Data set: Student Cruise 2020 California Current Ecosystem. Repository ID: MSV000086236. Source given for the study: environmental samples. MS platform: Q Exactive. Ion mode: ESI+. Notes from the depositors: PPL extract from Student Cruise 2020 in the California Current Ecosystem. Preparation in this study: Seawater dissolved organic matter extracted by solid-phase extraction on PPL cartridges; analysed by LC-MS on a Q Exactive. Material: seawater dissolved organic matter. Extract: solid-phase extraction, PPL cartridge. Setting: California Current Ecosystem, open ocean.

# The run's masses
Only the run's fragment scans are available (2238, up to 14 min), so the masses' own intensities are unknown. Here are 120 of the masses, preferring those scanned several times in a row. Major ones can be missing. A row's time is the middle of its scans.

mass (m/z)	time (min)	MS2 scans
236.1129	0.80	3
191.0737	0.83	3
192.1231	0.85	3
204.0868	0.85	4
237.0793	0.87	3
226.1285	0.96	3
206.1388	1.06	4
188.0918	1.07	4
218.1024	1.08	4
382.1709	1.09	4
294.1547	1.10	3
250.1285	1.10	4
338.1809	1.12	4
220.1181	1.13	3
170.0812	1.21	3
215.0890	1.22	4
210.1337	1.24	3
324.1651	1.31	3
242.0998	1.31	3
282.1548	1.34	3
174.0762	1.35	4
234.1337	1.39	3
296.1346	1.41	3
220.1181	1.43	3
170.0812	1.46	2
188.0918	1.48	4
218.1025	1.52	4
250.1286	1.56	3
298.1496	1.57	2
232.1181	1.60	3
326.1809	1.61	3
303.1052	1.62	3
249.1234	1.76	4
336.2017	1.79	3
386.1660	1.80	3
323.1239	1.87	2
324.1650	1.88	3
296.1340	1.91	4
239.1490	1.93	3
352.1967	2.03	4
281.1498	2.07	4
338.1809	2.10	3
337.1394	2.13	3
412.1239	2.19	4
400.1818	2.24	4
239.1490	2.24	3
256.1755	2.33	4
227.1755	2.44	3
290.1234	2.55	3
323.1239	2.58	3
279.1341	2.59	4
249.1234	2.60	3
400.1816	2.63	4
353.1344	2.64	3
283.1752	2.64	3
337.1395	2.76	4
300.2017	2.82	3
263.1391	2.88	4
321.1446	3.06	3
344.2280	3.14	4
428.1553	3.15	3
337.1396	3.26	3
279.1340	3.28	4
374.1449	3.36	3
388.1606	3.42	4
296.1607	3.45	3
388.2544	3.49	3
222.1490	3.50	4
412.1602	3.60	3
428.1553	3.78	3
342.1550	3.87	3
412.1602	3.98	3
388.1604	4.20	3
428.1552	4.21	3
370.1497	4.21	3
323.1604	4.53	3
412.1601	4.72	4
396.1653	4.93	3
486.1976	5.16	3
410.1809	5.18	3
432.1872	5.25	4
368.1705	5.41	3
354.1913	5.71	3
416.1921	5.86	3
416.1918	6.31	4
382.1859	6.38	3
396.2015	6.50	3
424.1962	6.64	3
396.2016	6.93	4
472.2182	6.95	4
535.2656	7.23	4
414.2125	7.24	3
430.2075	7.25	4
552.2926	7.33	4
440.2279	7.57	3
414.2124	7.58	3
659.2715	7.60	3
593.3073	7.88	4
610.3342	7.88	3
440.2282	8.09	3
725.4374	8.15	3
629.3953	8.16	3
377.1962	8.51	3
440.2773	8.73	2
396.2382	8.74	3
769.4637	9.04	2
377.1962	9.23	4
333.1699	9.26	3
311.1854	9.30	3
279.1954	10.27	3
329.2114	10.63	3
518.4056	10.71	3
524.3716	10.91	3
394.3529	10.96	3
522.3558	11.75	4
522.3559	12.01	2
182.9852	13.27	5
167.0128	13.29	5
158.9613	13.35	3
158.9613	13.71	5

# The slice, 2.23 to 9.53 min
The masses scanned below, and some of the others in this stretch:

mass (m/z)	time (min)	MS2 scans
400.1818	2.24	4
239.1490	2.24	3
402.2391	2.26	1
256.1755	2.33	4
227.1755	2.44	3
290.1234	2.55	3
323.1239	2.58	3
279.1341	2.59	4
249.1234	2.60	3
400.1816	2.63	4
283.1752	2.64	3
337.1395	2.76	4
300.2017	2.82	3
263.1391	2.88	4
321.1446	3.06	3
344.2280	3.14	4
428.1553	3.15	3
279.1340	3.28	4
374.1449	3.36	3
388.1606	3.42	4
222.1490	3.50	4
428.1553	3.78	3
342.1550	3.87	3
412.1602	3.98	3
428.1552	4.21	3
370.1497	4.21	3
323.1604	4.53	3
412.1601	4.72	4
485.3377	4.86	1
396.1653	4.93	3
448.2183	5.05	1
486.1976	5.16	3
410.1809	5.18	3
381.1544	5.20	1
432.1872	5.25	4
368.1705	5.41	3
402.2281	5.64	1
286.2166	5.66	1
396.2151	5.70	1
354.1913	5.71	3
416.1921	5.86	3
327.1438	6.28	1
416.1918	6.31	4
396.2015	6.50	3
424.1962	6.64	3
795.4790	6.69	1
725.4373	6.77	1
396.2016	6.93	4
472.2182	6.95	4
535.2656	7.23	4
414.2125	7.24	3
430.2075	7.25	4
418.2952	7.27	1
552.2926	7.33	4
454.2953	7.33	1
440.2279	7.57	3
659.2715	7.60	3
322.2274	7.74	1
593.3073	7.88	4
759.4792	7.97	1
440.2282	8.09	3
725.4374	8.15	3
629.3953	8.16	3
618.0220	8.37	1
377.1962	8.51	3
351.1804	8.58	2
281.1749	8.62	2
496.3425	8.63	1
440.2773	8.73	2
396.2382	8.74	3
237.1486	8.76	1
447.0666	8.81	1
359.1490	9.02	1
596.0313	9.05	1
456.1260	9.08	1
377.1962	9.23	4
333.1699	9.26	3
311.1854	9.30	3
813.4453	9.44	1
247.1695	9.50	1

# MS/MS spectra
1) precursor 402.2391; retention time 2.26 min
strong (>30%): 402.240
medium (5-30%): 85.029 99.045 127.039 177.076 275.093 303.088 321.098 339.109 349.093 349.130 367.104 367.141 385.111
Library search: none. No confident formula. Fragments with one fitting formula: 127.039 C6H7O3+, 99.045 C5H7O2+, 85.029 C4H5O2+.

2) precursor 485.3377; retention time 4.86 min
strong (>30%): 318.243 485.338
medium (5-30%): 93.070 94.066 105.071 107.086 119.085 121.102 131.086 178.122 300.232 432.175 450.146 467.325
Tentative composition C29H45N2O4+. Confidence 0.80.
Fragment ions:
  93.070 C7H9+
  94.066 C6H8N+
  105.071 C8H9+
  107.086 C8H11+
  119.085 C9H11+
  121.102 C9H13+
  131.086 C10H11+
  318.243 C20H32NO2+
  485.338 precursor

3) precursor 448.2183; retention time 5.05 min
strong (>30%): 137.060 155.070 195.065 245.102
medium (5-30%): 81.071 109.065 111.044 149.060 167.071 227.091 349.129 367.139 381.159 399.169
Likely formula C20H30O10 ([M+NH4]+, ion C20H34NO10+). Confidence 0.93.
Fragment ions:
  81.071 C6H9+
  109.065 C7H9O+
  111.044 C6H7O2+
  137.060 C8H9O2+
  149.060 C9H9O2+
  155.070 C8H11O3+
  167.071 C9H11O3+
  195.065 C10H11O4+
  349.129 C18H21O7+
  367.139 C18H23O8+

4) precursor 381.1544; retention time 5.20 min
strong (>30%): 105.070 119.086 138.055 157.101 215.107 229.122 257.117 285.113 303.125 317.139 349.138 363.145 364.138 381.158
Likely formula C19H24O8 ([M+H]+, ion C19H25O8+). Confidence 0.87.
Fragment ions:
  105.070 C8H9+
  119.086 C9H11+
  157.101 C12H13+
  215.107 C14H15O2+
  229.122 C15H17O2+
  285.113 C17H17O4+
  303.125 C17H19O5+
  317.139 C18H21O5+
  363.145 C19H23O7+
  381.158 precursor

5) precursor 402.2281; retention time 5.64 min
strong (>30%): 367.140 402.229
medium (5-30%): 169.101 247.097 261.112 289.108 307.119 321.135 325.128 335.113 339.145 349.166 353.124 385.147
Tentative composition C23H32NO5+. Confidence 0.54.
Fragment ions:
  169.101 C13H13+
  247.097 C14H15O4+
  289.108 C16H17O5+
  402.229 precursor

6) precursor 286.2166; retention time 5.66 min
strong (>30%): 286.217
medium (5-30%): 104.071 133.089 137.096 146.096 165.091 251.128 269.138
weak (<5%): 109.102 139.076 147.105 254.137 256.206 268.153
Tentative composition C19H28NO+.

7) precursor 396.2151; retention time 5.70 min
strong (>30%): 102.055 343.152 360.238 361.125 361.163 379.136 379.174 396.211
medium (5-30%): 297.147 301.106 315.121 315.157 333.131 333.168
Likely metal adduct ion. Confidence 0.60.

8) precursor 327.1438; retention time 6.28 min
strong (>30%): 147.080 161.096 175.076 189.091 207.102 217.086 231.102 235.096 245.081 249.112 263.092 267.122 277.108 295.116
Likely formula C16H22O7 ([M+H]+, ion C16H23O7+). Confidence 0.90.
Fragment ions:
  147.080 C10H11O+
  161.096 C11H13O+
  175.076 C11H11O2+
  189.091 C12H13O2+
  207.102 C12H15O3+
  217.086 C13H13O3+
  231.102 C14H15O3+
  235.096 C13H15O4+
  245.081 C14H13O4+
  263.092 C14H15O5+
  277.108 C15H17O5+

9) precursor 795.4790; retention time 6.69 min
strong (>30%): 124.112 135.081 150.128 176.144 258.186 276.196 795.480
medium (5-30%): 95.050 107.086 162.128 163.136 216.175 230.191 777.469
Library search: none. No confident formula. Fragments with one fitting formula: 162.128 C11H16N+, 150.128 C10H16N+, 135.081 C9H11O+, 124.112 C8H14N+, 107.086 C8H11+, 95.050 C6H7O+.

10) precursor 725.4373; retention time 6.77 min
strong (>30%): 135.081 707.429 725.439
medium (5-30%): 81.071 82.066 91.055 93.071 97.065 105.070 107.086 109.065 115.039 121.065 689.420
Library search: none. Formula candidates: C41H61N2O9+ 0.80; C33H65N4O11S+ 0.09. If right, neutral C41H60N2O9, [M+H]+. Assuming C41H61N2O9+: fragment formulas: 707.429 C41H59N2O8+, 689.420 C41H57N2O7+, 135.081 C9H11O+, 121.065 C8H9O+, 115.039 C5H7O3+, 109.065 C7H9O+, 107.086 C8H11+, 105.070 C8H9+, 97.065 C6H9O+, 93.071 C7H9+, 91.055 C7H7+, 82.066 C5H8N+, 81.071 C6H9+. Neutral losses: H2O to 707.429, 2 H2O to 689.420.

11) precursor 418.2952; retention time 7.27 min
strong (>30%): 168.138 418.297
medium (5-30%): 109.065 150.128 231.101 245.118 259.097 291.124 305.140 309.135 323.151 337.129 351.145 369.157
Tentative composition C25H40NO4+. Confidence 0.72.
Fragment ions:
  109.065 C7H9O+
  150.128 C10H16N+
  168.138 C10H18NO+
  245.118 C15H17O3+
  418.297 precursor

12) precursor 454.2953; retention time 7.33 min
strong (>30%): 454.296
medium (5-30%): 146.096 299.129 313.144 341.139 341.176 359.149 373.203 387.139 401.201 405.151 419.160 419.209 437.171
Tentative composition C28H40NO4+.

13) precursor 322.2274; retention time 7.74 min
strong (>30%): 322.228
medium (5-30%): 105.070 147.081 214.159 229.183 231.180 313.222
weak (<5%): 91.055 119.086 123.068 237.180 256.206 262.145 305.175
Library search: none. No confident formula. Fragments with one fitting formula: 119.086 C9H11+, 105.070 C8H9+, 91.055 C7H7+. Possible markers: 91.055 (benzyl or tropylium).

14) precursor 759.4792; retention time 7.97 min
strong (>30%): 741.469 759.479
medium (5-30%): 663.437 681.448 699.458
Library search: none. Formula candidates: C42H67N2O10+ 0.63. If right, neutral C42H66N2O10, [M+H]+. Assuming C42H67N2O10+: fragments: 741.469 C42H65N2O9+, 699.458 C40H63N2O8+.

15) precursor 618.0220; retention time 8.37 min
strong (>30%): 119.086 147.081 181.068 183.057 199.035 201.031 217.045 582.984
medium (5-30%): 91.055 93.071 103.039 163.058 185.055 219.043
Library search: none. No confident formula. Fragments with one fitting formula: 147.081 C10H11O+, 119.086 C9H11+, 103.039 C4H7O3+, 93.071 C7H9+, 91.055 C7H7+. Possible markers: 91.055 (benzyl or tropylium).

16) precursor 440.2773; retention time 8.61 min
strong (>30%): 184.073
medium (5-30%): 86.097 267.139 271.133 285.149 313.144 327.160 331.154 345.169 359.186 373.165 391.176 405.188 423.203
Tentatively the lipid LPC 12:0 (C20H42NO7P, [M+H]+).

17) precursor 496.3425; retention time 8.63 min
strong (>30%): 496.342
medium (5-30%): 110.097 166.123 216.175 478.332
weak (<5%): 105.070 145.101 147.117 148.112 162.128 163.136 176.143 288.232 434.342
The ion is C31H46NO4+. Confidence 0.98.
Fragment ions:
  105.070 C8H9+
  110.097 C7H12N+
  145.101 C11H13+
  147.117 C11H15+
  148.112 C10H14N+
  162.128 C11H16N+
  163.136 C11H17N+•
  166.123 C10H16NO+
  176.143 C12H18N+
  216.175 C15H22N+
  434.342 C30H44NO+
  478.332 C31H44NO3+
  496.342 precursor

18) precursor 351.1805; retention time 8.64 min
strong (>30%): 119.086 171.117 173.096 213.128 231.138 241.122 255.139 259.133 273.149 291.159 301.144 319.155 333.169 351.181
Likely formula C19H26O6 ([M+H]+, ion C19H27O6+). Confidence 0.90.
Fragment ions:
  119.086 C9H11+
  171.117 C13H15+
  173.096 C12H13O+
  213.128 C15H17O+
  231.138 C15H19O2+
  241.122 C16H17O2+
  255.139 C17H19O2+
  259.133 C16H19O3+
  273.149 C17H21O3+
  291.159 C17H23O4+
  301.144 C18H21O4+
  319.155 C18H23O5+
  351.181 precursor

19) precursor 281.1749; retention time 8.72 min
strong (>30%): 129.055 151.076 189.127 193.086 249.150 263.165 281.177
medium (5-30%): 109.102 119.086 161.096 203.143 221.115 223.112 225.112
The ion is C16H25O4+. Confidence 1.00.
Fragment ions:
  109.102 C8H13+
  119.086 C9H11+
  129.055 C6H9O3+
  151.076 C9H11O2+
  161.096 C11H13O+
  189.127 C13H17O+
  193.086 C11H13O3+
  203.143 C14H19O+
  249.150 C15H21O3+
  263.165 C16H23O3+
  281.177 precursor

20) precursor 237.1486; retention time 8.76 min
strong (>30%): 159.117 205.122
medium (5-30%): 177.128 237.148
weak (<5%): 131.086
Likely formula C14H20O3 ([M+H]+, ion C14H21O3+). Confidence 0.94.
Fragment ions:
  131.086 C10H11+
  159.117 C12H15+
  177.128 C12H17O+
  205.122 C13H17O2+
  237.148 precursor

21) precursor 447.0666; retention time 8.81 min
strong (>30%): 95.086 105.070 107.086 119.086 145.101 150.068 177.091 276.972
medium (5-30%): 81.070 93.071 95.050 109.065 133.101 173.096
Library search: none. Formula candidates: C19H20BrN4O4+ 0.17. Fragments with one fitting formula: 145.101 C11H13+, 133.101 C10H13+, 119.086 C9H11+, 109.065 C7H9O+, 107.086 C8H11+, 105.070 C8H9+, 95.086 C7H11+, 95.050 C6H7O+, 93.071 C7H9+, 81.070 C6H9+.

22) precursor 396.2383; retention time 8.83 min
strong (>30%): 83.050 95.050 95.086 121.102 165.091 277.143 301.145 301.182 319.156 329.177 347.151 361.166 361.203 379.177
Likely formula C21H30O6 ([M+NH4]+, ion C21H34NO6+). Confidence 0.93.
Fragment ions:
  83.050 C5H7O+
  95.050 C6H7O+
  95.086 C7H11+
  121.102 C9H13+
  165.091 C10H13O2+
  301.145 C18H21O4+
  319.156 C18H23O5+
  361.203 C21H29O5+

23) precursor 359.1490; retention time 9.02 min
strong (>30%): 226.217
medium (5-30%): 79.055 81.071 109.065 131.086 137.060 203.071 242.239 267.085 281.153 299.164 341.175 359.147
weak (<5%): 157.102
The ion is C20H23O6+. Some main peaks are unassigned, so the spectrum may be mixed.

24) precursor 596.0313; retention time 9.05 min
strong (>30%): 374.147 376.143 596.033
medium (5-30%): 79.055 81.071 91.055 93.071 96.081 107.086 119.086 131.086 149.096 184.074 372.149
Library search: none. No confident formula. Fragments with one fitting formula: 149.096 C10H13O+, 131.086 C10H11+, 119.086 C9H11+, 107.086 C8H11+, 96.081 C6H10N+, 93.071 C7H9+, 91.055 C7H7+, 81.071 C6H9+.

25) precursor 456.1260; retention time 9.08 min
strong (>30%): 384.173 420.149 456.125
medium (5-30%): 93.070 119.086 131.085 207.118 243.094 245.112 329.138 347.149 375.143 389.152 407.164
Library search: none. No confident formula. Fragments with one fitting formula: 119.086 C9H11+, 93.070 C7H9+.

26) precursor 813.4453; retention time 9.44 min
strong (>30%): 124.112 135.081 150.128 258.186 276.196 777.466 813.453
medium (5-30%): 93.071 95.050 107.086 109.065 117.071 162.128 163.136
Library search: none. No confident formula. Fragments with one fitting formula: 162.128 C11H16N+, 150.128 C10H16N+, 135.081 C9H11O+, 124.112 C8H14N+, 109.065 C7H9O+, 107.086 C8H11+, 93.071 C7H9+.

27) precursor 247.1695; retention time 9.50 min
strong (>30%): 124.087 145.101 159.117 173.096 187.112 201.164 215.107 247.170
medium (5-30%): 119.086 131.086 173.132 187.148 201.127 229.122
The ion is C16H23O2+. Confidence 0.99.
Fragment ions:
  119.086 C9H11+
  131.086 C10H11+
  145.101 C11H13+
  159.117 C12H15+
  173.096 C12H13O+
  173.132 C13H17+
  187.112 C13H15O+
  187.148 C14H19+
  201.127 C14H17O+
  201.164 C15H21+
  247.170 precursor

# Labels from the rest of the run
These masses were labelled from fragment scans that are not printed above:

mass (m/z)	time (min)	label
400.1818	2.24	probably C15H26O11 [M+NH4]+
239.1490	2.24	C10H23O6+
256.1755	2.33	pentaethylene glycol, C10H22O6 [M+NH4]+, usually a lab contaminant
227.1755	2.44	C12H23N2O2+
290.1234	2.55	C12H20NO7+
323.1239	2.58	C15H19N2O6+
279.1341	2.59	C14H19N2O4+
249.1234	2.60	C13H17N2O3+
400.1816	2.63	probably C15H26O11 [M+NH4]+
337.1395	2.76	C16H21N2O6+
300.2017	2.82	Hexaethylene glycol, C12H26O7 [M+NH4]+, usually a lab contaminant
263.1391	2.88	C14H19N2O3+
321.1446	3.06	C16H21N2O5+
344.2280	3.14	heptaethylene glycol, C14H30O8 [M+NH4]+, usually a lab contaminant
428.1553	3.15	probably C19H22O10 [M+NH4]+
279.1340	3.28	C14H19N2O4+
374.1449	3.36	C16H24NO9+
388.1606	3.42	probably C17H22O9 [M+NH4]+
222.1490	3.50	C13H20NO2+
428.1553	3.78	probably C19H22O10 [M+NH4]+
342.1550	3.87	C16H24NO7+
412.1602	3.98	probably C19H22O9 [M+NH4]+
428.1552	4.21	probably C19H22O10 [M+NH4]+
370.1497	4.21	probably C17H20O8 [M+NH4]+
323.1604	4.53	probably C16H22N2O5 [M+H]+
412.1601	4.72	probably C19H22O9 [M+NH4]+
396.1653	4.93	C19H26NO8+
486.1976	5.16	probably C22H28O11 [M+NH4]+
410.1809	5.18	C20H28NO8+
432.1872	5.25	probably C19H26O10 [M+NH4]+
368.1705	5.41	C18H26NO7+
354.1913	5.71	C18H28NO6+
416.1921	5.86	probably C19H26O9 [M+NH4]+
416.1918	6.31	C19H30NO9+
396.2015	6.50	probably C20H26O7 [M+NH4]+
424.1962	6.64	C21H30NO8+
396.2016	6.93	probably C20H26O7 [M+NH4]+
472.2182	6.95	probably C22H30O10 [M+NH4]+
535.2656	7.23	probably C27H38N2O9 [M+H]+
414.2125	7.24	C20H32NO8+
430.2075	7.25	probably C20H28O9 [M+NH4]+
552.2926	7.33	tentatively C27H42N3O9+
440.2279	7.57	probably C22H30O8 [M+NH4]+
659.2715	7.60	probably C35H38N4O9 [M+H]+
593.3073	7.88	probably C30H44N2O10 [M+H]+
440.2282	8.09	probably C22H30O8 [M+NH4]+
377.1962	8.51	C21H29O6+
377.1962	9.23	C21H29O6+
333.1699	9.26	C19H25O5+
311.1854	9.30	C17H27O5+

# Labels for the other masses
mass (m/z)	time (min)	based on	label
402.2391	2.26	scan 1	unknown
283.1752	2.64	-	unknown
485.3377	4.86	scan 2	tentatively C29H45N2O4+
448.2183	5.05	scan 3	probably C20H30O10 [M+NH4]+
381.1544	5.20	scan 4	probably C19H24O8 [M+H]+
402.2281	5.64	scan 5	tentatively C23H32NO5+
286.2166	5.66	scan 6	tentatively C19H28NO+
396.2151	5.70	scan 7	probably a metal adduct ion
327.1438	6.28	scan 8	probably C16H22O7 [M+H]+
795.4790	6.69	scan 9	unknown
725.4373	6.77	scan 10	unknown
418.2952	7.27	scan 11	tentatively C25H40NO4+
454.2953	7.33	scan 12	tentatively C28H40NO4+
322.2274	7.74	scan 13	unknown
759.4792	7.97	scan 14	unknown
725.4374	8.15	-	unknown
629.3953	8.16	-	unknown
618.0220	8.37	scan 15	unknown
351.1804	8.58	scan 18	probably C19H26O6 [M+H]+
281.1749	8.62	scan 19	C16H25O4+
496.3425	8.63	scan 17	C31H46NO4+
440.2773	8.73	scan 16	tentatively LPC 12:0, C20H42NO7P [M+H]+, often an added standard
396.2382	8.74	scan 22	probably C21H30O6 [M+NH4]+
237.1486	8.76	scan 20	probably C14H20O3 [M+H]+
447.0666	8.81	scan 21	unknown
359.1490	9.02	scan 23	probably C20H23O6+ (the spectrum may be mixed)
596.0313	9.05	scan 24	unknown
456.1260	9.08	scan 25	unknown
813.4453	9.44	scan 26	unknown
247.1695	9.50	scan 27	C16H23O2+